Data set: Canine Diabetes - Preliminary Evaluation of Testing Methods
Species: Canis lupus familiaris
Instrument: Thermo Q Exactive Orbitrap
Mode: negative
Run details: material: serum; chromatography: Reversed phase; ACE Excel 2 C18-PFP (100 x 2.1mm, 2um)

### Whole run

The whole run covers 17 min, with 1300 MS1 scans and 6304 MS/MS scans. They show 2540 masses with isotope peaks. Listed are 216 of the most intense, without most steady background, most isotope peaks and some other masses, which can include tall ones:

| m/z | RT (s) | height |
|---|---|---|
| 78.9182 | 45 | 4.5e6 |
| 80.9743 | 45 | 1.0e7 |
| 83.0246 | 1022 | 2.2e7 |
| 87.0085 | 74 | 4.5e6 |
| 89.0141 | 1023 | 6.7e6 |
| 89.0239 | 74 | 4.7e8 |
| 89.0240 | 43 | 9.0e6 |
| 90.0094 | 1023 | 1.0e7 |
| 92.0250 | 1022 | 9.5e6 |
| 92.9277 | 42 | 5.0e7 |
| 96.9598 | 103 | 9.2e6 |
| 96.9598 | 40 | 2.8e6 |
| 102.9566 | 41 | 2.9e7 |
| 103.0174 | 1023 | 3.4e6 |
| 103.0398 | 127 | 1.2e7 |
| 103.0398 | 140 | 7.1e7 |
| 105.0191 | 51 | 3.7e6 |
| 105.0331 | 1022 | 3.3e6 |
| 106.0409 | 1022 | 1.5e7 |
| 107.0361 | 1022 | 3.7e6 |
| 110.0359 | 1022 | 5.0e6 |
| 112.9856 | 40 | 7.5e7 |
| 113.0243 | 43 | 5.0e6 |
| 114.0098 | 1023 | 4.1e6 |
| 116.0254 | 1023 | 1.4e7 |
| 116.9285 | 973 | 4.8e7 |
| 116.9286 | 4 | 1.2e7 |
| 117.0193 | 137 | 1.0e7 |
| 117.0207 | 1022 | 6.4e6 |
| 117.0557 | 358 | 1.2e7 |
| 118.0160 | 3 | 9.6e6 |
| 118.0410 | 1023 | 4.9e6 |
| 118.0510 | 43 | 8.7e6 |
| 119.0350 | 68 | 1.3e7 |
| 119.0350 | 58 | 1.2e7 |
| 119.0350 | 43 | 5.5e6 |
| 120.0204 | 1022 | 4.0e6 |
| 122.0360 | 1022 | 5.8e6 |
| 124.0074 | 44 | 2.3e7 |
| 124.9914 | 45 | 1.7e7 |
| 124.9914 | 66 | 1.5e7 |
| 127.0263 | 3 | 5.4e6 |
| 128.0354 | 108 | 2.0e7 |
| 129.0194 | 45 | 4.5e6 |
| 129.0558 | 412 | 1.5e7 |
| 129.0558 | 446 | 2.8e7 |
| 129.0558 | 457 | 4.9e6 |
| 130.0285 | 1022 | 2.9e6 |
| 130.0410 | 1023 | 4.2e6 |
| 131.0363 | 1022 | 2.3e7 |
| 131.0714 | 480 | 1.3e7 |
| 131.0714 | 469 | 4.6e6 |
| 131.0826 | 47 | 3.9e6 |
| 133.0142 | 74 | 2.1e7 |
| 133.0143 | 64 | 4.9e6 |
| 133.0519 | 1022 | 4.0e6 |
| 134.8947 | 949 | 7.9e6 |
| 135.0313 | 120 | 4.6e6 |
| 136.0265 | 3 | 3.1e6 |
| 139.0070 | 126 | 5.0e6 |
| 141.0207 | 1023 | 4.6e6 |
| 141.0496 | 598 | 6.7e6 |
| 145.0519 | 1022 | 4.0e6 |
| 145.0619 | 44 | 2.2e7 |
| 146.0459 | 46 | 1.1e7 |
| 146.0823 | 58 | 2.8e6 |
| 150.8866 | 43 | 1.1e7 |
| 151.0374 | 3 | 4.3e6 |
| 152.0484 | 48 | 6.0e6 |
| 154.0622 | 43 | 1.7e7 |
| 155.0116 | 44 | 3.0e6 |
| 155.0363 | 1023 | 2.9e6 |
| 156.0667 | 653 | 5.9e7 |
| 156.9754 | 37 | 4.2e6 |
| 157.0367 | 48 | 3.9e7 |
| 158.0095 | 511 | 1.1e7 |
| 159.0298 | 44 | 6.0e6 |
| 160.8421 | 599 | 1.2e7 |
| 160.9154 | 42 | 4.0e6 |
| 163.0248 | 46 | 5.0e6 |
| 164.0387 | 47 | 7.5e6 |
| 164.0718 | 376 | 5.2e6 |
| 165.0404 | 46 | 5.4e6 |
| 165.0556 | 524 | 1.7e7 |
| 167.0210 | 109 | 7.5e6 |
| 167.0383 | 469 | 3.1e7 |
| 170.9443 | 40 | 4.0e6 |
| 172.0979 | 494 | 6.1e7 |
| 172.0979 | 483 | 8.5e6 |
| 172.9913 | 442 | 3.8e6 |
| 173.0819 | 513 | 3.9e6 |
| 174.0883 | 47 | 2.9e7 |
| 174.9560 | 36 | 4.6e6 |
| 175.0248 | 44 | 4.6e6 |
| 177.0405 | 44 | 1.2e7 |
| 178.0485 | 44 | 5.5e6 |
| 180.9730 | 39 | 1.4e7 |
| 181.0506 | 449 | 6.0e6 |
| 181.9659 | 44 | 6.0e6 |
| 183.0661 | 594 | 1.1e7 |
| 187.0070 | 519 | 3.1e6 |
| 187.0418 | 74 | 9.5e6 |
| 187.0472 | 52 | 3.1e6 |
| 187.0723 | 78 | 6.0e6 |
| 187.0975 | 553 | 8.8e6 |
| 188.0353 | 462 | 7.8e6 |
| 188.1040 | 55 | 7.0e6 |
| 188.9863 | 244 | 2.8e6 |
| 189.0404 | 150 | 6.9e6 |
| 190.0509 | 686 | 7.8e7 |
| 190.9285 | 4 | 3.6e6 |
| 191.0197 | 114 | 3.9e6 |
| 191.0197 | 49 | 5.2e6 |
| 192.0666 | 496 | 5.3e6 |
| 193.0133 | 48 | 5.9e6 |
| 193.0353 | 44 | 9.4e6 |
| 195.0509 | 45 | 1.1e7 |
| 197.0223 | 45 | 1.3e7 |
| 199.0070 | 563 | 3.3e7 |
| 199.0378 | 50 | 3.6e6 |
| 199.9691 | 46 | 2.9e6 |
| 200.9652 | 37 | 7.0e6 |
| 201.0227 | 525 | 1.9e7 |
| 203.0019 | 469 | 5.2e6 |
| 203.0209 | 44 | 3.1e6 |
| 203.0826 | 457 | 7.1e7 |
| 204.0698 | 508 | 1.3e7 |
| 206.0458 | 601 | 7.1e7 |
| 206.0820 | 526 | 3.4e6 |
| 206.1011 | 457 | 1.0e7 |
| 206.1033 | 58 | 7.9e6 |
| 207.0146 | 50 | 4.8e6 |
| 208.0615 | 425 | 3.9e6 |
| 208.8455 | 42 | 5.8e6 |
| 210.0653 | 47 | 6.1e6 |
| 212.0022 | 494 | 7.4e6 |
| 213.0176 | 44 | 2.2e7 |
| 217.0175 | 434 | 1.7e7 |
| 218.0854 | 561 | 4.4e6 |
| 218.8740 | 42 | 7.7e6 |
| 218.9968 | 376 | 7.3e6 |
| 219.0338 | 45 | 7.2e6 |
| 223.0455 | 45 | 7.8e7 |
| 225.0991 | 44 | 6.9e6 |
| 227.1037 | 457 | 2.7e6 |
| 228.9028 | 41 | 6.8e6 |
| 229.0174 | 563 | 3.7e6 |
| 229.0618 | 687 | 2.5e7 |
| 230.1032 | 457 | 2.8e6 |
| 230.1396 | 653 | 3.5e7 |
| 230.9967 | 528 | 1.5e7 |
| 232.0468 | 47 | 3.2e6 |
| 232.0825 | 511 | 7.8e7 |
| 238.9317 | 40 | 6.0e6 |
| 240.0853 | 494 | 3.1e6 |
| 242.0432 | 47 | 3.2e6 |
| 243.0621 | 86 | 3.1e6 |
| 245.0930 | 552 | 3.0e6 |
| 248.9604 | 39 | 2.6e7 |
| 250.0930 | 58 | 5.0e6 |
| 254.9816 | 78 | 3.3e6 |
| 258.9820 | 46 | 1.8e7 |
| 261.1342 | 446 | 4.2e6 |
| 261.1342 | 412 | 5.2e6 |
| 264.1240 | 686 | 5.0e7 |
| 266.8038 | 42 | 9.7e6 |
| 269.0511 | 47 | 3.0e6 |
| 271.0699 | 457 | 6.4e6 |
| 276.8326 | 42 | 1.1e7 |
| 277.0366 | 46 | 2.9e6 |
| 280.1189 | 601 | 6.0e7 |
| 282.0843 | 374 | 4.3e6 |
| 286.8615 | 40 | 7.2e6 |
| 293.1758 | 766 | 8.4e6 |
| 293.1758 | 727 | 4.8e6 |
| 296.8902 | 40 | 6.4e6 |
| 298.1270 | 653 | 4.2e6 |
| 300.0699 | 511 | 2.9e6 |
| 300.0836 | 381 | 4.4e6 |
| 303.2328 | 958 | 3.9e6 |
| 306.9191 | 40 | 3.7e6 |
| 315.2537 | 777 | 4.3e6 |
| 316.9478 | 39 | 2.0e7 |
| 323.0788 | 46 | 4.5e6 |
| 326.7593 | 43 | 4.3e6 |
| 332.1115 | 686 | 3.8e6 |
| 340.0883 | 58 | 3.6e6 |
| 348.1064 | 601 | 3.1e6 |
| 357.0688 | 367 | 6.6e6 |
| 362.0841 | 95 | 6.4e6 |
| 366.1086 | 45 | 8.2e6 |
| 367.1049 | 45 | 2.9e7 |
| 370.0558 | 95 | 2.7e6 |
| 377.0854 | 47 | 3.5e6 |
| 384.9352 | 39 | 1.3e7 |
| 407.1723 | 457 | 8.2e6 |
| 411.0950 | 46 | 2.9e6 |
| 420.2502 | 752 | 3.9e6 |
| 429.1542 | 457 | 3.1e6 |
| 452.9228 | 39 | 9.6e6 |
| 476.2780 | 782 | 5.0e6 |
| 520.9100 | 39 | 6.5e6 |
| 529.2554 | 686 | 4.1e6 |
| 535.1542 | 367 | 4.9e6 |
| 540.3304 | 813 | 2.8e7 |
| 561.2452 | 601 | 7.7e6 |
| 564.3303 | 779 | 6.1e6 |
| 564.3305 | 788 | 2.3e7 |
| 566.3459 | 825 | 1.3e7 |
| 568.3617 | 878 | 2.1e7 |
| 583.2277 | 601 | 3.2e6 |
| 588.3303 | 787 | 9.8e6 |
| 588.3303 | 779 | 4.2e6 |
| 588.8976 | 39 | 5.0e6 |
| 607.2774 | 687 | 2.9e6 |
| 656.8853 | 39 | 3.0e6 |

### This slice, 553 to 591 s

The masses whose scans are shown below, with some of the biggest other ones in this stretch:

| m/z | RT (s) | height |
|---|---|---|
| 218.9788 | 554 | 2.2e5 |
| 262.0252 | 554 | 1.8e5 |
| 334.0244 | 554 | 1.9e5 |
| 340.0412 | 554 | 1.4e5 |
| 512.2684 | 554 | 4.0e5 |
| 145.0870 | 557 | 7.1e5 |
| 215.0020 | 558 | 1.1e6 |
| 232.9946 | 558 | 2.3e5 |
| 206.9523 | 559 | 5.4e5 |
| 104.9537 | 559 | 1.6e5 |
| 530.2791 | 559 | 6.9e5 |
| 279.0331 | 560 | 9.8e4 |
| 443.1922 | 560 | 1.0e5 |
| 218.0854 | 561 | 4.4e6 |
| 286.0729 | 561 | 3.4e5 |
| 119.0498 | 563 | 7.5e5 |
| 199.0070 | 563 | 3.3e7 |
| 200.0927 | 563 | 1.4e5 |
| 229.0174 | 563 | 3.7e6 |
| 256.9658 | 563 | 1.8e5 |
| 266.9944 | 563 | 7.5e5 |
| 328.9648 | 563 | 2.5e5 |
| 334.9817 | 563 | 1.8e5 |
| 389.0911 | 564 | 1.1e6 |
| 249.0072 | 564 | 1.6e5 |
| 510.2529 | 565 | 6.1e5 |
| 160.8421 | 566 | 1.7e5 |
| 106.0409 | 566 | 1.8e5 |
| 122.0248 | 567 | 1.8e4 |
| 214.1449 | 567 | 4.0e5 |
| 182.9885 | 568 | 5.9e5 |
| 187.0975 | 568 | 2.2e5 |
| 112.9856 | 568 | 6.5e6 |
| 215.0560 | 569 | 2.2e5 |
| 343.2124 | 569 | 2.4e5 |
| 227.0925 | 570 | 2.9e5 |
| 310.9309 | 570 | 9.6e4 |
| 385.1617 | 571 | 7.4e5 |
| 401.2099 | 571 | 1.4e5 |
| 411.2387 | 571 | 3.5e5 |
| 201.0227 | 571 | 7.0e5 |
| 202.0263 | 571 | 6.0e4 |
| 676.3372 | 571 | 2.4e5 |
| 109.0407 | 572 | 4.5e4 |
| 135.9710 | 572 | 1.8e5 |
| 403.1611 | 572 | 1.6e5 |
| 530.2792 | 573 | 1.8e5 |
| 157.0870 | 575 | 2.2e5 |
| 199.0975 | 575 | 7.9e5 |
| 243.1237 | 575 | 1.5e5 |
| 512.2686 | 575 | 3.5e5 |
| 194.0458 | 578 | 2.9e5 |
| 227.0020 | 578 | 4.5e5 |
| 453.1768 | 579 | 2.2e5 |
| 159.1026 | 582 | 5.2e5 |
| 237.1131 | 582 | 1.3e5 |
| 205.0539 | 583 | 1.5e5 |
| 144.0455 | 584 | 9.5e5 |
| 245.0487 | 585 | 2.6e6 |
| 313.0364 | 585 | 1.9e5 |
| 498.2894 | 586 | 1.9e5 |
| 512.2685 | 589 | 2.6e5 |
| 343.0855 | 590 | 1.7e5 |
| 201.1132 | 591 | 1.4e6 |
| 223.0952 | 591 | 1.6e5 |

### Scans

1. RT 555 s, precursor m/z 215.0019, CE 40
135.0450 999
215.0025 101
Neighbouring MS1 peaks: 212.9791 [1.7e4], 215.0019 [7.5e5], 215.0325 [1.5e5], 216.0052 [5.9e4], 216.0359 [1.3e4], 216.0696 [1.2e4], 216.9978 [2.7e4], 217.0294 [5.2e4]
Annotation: Ion C8H7O5S-, likely [M-H]- of C8H8O5S; structure open. Likely class: Organic sulfuric acids and derivatives.
Peak assignments:
- 215.0025 = C8H7O5S- precursor
- 135.0450 = C8H7O2- (loss of SO3)
Possible structures for C8H8O5S [M-H]- (probability):
- (5-ethenyl-2-hydroxyphenyl)oxidanesulfonic acid, C=Cc1ccc(O)c(OS(=O)(=O)O)c1 (0.21)
- (4-ethenyl-2-hydroxyphenyl) hydrogen sulfate, C=Cc1ccc(OS(=O)(=O)O)c(O)c1 (in silico) (0.04)
- not listed (0.75)

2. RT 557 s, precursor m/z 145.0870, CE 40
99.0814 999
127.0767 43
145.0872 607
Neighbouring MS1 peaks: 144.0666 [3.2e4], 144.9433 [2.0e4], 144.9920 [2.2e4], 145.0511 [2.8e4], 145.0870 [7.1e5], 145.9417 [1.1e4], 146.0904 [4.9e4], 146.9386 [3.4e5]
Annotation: Ion formula C7H13O3-; adduct and structure open.
Peak assignments:
- 145.0872 = C7H13O3- precursor
- 127.0767 = C7H11O2- (loss of H2O)
- 99.0814 = C6H11O- (loss of CH2O2)

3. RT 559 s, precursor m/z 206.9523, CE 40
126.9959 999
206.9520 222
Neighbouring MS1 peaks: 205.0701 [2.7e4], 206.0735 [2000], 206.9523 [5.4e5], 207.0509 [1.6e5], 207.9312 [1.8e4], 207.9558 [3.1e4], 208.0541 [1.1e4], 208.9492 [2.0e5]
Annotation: Ion C6H4ClO4S-, likely [M-H]- of C6H5ClO4S; structure open.
Peak assignments:
- 206.9520 = C6H4ClO4S- precursor
- 126.9959 = C6H4ClO- (loss of SO3)

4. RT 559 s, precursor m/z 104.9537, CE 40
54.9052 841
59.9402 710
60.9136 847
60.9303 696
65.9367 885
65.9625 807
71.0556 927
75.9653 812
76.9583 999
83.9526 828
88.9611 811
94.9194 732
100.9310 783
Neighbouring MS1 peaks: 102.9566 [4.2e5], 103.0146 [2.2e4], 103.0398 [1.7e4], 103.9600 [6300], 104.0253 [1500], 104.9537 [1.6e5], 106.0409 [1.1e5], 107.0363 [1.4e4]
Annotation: Likely inorganic or metal-containing ion.

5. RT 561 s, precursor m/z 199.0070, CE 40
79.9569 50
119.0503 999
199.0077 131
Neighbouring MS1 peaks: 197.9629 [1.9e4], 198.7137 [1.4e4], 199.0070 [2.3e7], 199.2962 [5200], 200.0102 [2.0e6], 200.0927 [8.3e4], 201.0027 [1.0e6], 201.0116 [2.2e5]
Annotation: Ion C8H7O4S-, likely [M-H]- of C8H8O4S; structure open.
Peak assignments:
- 199.0077 = C8H7O4S- precursor
- 119.0503 = C8H7O- (loss of SO3)
Possible structures for C8H8O4S [M-H]- (probability):
- (3-ethenylphenyl)oxidanesulfonic acid, C=Cc1cccc(OS(=O)(=O)O)c1 (0.19)
- 4-vinylphenol sulfate, C=Cc1ccc(OS(=O)(=O)O)cc1 (0.09)
- 2-phenylethenyl hydrogen sulfate, O=S(=O)(O)OC=Cc1ccccc1 (0.04)
- not listed (0.68)

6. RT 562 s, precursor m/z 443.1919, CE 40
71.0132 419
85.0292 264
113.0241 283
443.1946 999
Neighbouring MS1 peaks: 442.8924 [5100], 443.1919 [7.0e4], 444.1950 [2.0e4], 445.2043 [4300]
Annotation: Ion C21H31O10-, likely [M-H]- of C21H32O10; structure open.
Peak assignments:
- 443.1946 = C21H31O10- precursor
- 113.0241 = C5H5O3-
- 85.0292 = C4H5O2-
- 71.0132 = C3H3O2-
Possible structures for C21H32O10 [M-H]- (probability):
- dihydrophaseic acid 4-O-glucoside, CC(C=CC1(O)C2(C)COC1(C)CC(OC1OC(CO)C(O)C(O)C1O)C2)=CC(=O)O (0.47)
- CC1CCC2C(C)C(OC3OC(C(=O)O)C(O)C(O)C3O)OC3OC4(C)CCC1C32O4 (0.05)
- not listed (0.48)

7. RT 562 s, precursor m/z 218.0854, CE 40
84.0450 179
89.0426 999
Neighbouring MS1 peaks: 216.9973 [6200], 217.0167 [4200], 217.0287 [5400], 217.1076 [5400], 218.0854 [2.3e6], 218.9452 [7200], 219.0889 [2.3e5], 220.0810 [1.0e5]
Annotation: Ion C9H16NO3S-, likely [M-H]- of C9H17NO3S; structure open. Likely class: Carboxylic acids and derivatives.
Peak assignments:
- 89.0426 = C4H9S-
- 84.0450 = C4H6NO-

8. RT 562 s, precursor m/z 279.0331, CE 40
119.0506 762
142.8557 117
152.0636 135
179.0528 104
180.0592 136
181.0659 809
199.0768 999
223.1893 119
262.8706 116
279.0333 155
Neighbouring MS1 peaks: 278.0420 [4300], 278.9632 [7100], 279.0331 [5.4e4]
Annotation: Ion C13H11O5S-, likely [M-H]- of C13H12O5S; structure open. Likely class: Organic sulfuric acids and derivatives.
Peak assignments:
- 279.0333 = C13H11O5S- precursor
- 199.0768 = C13H11O2- (loss of SO3)
- 181.0659 = C13H9O- (loss of H2O4S)
- 179.0528 = C10H11OS- (loss of C3O4)
- 152.0636 = C12H8-•
- 119.0506 = C8H7O-
Possible structures for C13H12O5S [M-H]- (probability):
- O=S(=O)(O)Oc1ccc(C(O)c2ccccc2)cc1 (in silico) (0.17)
- not listed (0.83)

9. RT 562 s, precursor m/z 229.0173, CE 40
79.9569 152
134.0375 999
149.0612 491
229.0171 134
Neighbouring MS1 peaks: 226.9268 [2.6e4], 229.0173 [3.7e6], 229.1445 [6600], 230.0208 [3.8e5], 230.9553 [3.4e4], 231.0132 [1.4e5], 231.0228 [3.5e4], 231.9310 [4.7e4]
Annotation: Ion C9H9O5S-, likely [M-H]- of C9H10O5S; structure open. Likely class: Organic sulfuric acids and derivatives.
Peak assignments:
- 229.0171 = C9H9O5S- precursor
- 149.0612 = C9H9O2- (loss of SO3)
- 134.0375 = C8H6O2-•
Possible structures for C9H10O5S [M-H]- (probability):
- 4-vinylguaiacol sulfate, C=Cc1ccc(OS(=O)(=O)O)c(OC)c1 (0.49)
- not listed (0.51)

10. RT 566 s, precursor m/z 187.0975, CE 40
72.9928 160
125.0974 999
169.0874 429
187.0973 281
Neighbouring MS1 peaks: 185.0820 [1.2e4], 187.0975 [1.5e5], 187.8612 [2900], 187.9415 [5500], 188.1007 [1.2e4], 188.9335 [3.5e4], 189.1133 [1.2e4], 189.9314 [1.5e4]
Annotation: Ion C9H15O4-, likely [M-H]- of C9H16O4; structure open.
Peak assignments:
- 187.0973 = C9H15O4- precursor
- 169.0874 = C9H13O3- (loss of H2O)
- 125.0974 = C8H13O- (loss of CH2O3)
- 72.9928 = C2HO3-
Possible structures for C9H16O4 [M-H]- (probability):
- CCCCCC(=O)CC(O)C(=O)O (in silico) (0.15)
- Azelaic acid, O=C(O)CCCCCCCC(=O)O (0.12)
- not listed (0.73)

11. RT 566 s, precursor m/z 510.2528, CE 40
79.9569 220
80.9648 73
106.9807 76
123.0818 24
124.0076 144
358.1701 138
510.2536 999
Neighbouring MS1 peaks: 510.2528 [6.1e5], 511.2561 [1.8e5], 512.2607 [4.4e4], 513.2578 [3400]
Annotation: Ion C26H40NO7S-, likely [M-H]- of C26H41NO7S; structure open. Likely class: Steroids and steroid derivatives.
Peak assignments:
- 510.2536 = C26H40NO7S- precursor
- 358.1701 = C17H28NO5S-
- 124.0076 = C2H6NO3S-
- 123.0818 = C8H11O-
- 106.9807 = C2H3O3S-
- 80.9648 = HO3S-

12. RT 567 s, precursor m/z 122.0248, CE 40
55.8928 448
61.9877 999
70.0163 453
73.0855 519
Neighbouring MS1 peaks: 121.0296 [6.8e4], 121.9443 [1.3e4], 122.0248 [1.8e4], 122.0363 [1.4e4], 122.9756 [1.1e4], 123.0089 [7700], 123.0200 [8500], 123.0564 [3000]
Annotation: Ion formula C6H4NO2-; adduct and structure open. The spectrum may be mixed.

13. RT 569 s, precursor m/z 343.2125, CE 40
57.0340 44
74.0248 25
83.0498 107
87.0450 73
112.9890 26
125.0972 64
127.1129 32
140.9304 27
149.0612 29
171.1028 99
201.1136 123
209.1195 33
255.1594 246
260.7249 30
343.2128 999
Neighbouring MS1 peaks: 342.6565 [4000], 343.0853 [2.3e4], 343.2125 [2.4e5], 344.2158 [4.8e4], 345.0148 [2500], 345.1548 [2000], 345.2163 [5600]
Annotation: Ion formula C18H31O6-; adduct and structure open. Likely class: Fatty Acyls.
Peak assignments:
- 343.2128 = C18H31O6- precursor
- 255.1594 = C14H23O4- (loss of C4H8O2)
- 201.1136 = C10H17O4-
- 171.1028 = C9H15O3-
- 149.0612 = C9H9O2-
- 127.1129 = C8H15O-
- 125.0972 = C8H13O-
- 112.9890 = C4HO4-
- 87.0450 = C4H7O2-
- 83.0498 = C5H7O-
- 57.0340 = C3H5O-

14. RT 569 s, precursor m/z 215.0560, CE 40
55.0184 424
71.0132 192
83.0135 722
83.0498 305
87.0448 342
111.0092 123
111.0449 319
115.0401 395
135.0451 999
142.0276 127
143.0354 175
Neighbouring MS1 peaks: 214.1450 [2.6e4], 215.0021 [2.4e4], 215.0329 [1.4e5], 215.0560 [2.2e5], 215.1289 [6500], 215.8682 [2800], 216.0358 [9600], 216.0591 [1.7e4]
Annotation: Ion C9H11O6-, likely [M-H]- of C9H12O6; structure open.
Peak assignments:
- 143.0354 = C6H7O4- (loss of C3H4O2)
- 142.0276 = C6H6O4-•
- 135.0451 = C8H7O2- (loss of CH4O4)
- 115.0401 = C5H7O3-
- 111.0449 = C6H7O2-
- 111.0092 = C5H3O3-
- 87.0448 = C4H7O2-
- 83.0498 = C5H7O-
- 83.0135 = C4H3O2-
- 71.0132 = C3H3O2-
- 55.0184 = C3H3O-
Possible structures for C9H12O6 [M-H]- (probability):
- COC1=C(O)C(=O)C(C)(O)C1(O)C(C)=O (in silico) (0.16)
- methyl 2-(2-hydroxy-3-methoxy-5-oxofuran-2-yl)propanoate, COC(=O)C(C)C1(O)OC(=O)C=C1OC (0.09)
- not listed (0.75)

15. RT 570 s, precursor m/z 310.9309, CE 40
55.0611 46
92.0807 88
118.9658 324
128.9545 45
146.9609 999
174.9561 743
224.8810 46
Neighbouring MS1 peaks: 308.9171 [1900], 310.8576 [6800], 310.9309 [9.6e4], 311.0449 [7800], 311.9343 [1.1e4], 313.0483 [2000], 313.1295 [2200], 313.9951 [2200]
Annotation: Likely inorganic or metal-containing ion.

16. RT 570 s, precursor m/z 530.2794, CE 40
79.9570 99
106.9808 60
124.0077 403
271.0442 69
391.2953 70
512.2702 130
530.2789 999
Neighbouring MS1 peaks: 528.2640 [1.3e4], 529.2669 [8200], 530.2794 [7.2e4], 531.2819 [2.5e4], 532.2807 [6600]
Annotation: Ion C26H44NO8S-, likely [M-H]- of C26H45NO8S; structure open. Likely class: Steroids and steroid derivatives.
Peak assignments:
- 530.2789 = C26H44NO8S- precursor
- 512.2702 = C26H42NO7S- (loss of H2O)
- 271.0442 = C15H11O3S-
- 124.0077 = C2H6NO3S-
- 106.9808 = C2H3O3S-
Possible structures for C26H45NO8S [M-H]- (probability):
- CC(CCC(=O)NCCS(=O)(=O)O)C1CCC2C3C(O)CC4C(O)C(O)CCC4(C)C3CC(O)C12C (0.11)
- CC(CC(O)C(=O)NCCS(=O)(=O)O)C1CC(O)C2C3C(O)CC4CC(O)CCC4(C)C3CCC12C (0.04)
- CC(CCC(=O)NCCS(=O)(=O)O)C1CCC2(O)C3C(O)CC4CC(O)CC(O)C4(C)C3CCC12C (0.03)
- CC(CCC(=O)NCCS(=O)(=O)O)C1CCC2C3C(O)C(O)C4CC(O)CCC4(C)C3CC(O)C12C (in silico) (0.03)
- not listed (0.79)

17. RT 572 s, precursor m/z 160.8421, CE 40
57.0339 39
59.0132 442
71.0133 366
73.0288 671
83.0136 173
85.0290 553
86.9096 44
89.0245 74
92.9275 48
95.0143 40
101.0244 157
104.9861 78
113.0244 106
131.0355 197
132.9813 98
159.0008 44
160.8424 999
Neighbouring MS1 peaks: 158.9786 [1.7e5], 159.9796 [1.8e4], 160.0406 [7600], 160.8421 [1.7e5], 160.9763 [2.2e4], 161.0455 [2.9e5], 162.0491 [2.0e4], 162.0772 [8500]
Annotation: No formula scored well. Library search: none. The spectrum may be mixed.

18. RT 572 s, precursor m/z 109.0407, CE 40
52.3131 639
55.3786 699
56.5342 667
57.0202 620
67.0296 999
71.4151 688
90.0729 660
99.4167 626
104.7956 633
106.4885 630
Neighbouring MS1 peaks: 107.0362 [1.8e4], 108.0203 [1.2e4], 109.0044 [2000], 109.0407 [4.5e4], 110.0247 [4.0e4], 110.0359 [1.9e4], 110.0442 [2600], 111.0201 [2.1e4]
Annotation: Ion C5H5N2O-, likely [M-H]- of C5H6N2O; structure open. Much of the strong signal is not assigned to this ion.

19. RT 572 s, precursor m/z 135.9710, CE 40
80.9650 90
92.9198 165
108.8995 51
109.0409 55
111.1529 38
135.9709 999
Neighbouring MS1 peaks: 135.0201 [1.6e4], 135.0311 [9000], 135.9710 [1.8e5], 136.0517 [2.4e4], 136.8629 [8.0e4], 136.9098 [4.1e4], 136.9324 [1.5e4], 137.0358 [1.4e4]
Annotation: Tentative composition C2H2NO4S-. This scan alone may not settle the call.

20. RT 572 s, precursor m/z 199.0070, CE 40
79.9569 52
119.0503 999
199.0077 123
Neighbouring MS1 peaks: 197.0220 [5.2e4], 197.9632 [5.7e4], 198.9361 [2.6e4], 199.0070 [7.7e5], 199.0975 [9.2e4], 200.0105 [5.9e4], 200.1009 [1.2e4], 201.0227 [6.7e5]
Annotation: Ion C8H7O4S-, likely [M-H]- of C8H8O4S; structure open. Likely class: Organic sulfuric acids and derivatives.
Peak assignments:
- 199.0077 = C8H7O4S- precursor
- 119.0503 = C8H7O- (loss of SO3)
Possible structures for C8H8O4S [M-H]- (probability):
- (3-ethenylphenyl)oxidanesulfonic acid, C=Cc1cccc(OS(=O)(=O)O)c1 (0.19)
- 4-vinylphenol sulfate, C=Cc1ccc(OS(=O)(=O)O)cc1 (0.10)
- 2-phenylethenyl hydrogen sulfate, O=S(=O)(O)OC=Cc1ccccc1 (0.04)
- not listed (0.67)

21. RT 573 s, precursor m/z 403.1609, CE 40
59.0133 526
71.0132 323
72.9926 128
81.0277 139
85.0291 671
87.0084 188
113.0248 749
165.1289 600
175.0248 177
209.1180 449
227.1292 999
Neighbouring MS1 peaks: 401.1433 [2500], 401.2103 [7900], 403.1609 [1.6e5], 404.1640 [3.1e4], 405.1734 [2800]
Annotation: Ion formula C18H27O10-; adduct and structure open.
Peak assignments:
- 227.1292 = C12H19O4-
- 209.1180 = C12H17O3-
- 175.0248 = C6H7O6-
- 165.1289 = C11H17O-
- 113.0248 = C5H5O3-
- 87.0084 = C3H3O3-
- 85.0291 = C4H5O2-
- 72.9926 = C2HO3-
- 71.0132 = C3H3O2-
- 59.0133 = C2H3O2-

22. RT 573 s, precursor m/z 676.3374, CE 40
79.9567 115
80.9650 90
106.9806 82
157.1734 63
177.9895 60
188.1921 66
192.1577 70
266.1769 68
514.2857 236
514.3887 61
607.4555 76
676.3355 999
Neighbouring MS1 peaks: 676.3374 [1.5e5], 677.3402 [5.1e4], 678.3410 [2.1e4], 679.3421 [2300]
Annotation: Tentative composition C32H54NO12S-.
Peak assignments:
- 676.3355 = C32H54NO12S- precursor
- 514.2857 = C26H44NO7S-
- 266.1769 = C15H24NO3-
- 106.9806 = C2H3O3S-
- 80.9650 = HO3S-
Possible structures for C32H55NO12S [M-H]- (probability):
- CC(CCC(=O)NCCS(=O)(=O)O)C1CCC2C3C(O)CC4CC(OC5OC(CO)C(O)C(O)C5O)CCC4(C)C3CC(O)C12C (0.12)
- not listed (0.88)

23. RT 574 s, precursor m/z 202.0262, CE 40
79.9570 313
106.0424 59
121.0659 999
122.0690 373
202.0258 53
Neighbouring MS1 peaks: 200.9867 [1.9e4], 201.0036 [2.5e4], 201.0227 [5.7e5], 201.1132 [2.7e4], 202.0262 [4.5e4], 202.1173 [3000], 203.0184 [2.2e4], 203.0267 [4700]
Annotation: Tentative composition C8H9O4S-. The selected precursor is its M+1 isotope peak.

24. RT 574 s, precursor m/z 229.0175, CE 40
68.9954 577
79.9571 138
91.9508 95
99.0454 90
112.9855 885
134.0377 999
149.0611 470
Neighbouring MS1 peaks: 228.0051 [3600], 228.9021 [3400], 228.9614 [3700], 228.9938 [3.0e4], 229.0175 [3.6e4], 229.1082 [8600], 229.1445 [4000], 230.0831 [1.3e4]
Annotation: Ion C9H9O5S-, likely [M-H]- of C9H10O5S; structure open. Likely class: Organic sulfuric acids and derivatives. This scan alone may not settle the call. The spectrum may be mixed.
Peak assignments:
- 149.0611 = C9H9O2- (loss of SO3)
- 134.0377 = C8H6O2-•
- 99.0454 = C5H7O2-
Possible structures for C9H10O5S [M-H]- (probability):
- 4-vinylguaiacol sulfate, C=Cc1ccc(OS(=O)(=O)O)c(OC)c1 (0.44)
- not listed (0.56)

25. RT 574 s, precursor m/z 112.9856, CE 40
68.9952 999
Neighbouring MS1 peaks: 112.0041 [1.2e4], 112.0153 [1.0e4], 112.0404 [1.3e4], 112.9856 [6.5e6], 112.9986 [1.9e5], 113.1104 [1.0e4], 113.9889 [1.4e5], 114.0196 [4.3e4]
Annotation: [M-H]- of C2HF3O2, probably Trifluoroacetic acid, O=C(O)C(F)(F)F.
Peak assignments:
- 68.9952 = CF3- (loss of CO2)
Possible structures for C2HF3O2 [M-H]- (probability):
- Trifluoroacetic acid, O=C(O)C(F)(F)F (0.81)
- not listed (0.19)

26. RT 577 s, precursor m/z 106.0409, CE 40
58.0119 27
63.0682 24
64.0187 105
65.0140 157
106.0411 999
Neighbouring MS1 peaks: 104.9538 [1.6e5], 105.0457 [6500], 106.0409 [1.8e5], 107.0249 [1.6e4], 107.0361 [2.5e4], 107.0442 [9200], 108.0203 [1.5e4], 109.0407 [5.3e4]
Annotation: Ion C5H4N3-, likely [M-H]- of C5H5N3; structure open.
Peak assignments:
- 106.0411 = C5H4N3- precursor
- 65.0140 = C3HN2- (loss of C2H3N)
- 64.0187 = C4H2N- (loss of CH2N2)

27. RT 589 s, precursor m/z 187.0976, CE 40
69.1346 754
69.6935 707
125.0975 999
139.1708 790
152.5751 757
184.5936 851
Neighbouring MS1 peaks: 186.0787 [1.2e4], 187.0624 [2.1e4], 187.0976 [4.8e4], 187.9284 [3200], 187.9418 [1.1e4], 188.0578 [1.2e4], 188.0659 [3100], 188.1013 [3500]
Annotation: Ion formula C9H15O4-; adduct and structure open. This scan alone may not settle the call. Much of the strong signal is not assigned to this ion.

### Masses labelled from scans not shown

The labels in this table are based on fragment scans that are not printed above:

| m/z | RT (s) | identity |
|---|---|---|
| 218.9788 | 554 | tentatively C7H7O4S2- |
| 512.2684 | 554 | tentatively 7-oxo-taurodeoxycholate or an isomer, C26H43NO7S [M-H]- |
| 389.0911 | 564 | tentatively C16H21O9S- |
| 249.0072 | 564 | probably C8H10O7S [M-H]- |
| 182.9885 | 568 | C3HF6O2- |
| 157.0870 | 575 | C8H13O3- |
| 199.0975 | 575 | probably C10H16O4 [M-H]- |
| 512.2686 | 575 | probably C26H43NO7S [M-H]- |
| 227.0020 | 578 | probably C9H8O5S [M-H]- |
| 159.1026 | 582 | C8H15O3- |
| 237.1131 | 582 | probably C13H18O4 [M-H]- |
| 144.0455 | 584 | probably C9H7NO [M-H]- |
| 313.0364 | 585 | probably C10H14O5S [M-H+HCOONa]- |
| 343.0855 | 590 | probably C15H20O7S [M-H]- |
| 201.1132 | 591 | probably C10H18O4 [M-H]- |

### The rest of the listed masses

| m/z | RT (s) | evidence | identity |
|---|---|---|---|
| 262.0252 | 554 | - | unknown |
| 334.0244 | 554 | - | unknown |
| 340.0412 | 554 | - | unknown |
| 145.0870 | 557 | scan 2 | C7H13O3- |
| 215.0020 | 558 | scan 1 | probably C8H8O5S [M-H]- |
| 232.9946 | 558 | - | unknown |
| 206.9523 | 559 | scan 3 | probably C6H5ClO4S [M-H]- |
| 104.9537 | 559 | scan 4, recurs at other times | probably an inorganic or metal-containing ion (perhaps background, or a peak's tail) |
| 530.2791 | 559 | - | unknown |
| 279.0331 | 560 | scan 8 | probably C13H12O5S [M-H]- |
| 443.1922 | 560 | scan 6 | probably C21H32O10 [M-H]- |
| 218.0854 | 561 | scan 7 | probably C9H17NO3S [M-H]- |
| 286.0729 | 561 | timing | probably [M-H+HCOONa]- of the molecule that gives 218.0854 (C9H17NO3S) |
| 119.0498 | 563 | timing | probably an in-source fragment of the molecule that gives 199.0070 (C8H8O4S) |
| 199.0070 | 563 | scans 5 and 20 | probably C8H8O4S [M-H]- |
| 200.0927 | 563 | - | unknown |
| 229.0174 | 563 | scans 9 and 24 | probably C9H10O5S [M-H]- |
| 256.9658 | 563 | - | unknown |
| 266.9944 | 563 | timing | probably [M-H+HCOONa]- of the molecule that gives 199.0070 (C8H8O4S) |
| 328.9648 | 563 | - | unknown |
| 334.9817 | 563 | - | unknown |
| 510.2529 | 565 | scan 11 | probably C26H41NO7S [M-H]- |
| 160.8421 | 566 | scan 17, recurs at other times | unknown (perhaps background, or a peak's tail) |
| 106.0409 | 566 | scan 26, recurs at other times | probably C5H5N3 [M-H]- (perhaps background, or a peak's tail) |
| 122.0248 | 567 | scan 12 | probably C6H4NO2- (the spectrum may be mixed) |
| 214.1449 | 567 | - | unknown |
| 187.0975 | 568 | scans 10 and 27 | probably C9H16O4 [M-H]- |
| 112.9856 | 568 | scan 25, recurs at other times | likely Trifluoroacetic acid, C2HF3O2 [M-H]-, usually a lab contaminant (perhaps background, or a peak's tail) |
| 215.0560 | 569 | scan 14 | probably C9H12O6 [M-H]- |
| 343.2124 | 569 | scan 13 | C18H31O6- |
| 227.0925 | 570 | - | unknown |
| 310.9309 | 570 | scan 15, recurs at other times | probably an inorganic or metal-containing ion (perhaps background, or a peak's tail) |
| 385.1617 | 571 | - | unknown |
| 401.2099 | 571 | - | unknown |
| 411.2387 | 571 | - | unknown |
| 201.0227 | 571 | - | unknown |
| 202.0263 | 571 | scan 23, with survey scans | probably an isotope peak of 201.0227 |
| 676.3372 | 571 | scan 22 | tentatively C32H54NO12S- |
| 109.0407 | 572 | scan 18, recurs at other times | probably C5H6N2O [M-H]- (the spectrum may be mixed) (perhaps background, or a peak's tail) |
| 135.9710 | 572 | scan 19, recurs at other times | tentatively C2H2NO4S- (perhaps background, or a peak's tail) |
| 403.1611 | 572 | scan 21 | C18H27O10- |
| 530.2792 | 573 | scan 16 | probably C26H45NO8S [M-H]- |
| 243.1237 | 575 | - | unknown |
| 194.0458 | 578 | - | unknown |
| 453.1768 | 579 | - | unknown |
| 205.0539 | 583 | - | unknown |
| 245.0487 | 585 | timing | probably [M-H]- of the molecule that gives 313.0364 (C10H14O5S) |
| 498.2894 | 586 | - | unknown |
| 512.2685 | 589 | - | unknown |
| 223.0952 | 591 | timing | probably [M+Na-2H]- of the molecule that gives 201.1132 (C10H18O4) |

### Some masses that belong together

- At 561 s, 2 masses probably come from one molecule, C9H17NO3S: 218.0854 [M-H]- and 286.0729 [M-H+HCOONa]-.
- At 563 s, 3 masses probably come from one molecule, C8H8O4S: 199.0070 [M-H]-, 266.9944 [M-H+HCOONa]- and 119.0498 fragment.
- At 585 s, 2 masses probably come from one molecule, C10H14O5S: 313.0364 [M-H+HCOONa]- and 245.0487 [M-H]-.
- At 591 s, 2 masses probably come from one molecule, C10H18O4: 201.1132 [M-H]- and 223.0952 [M+Na-2H]-.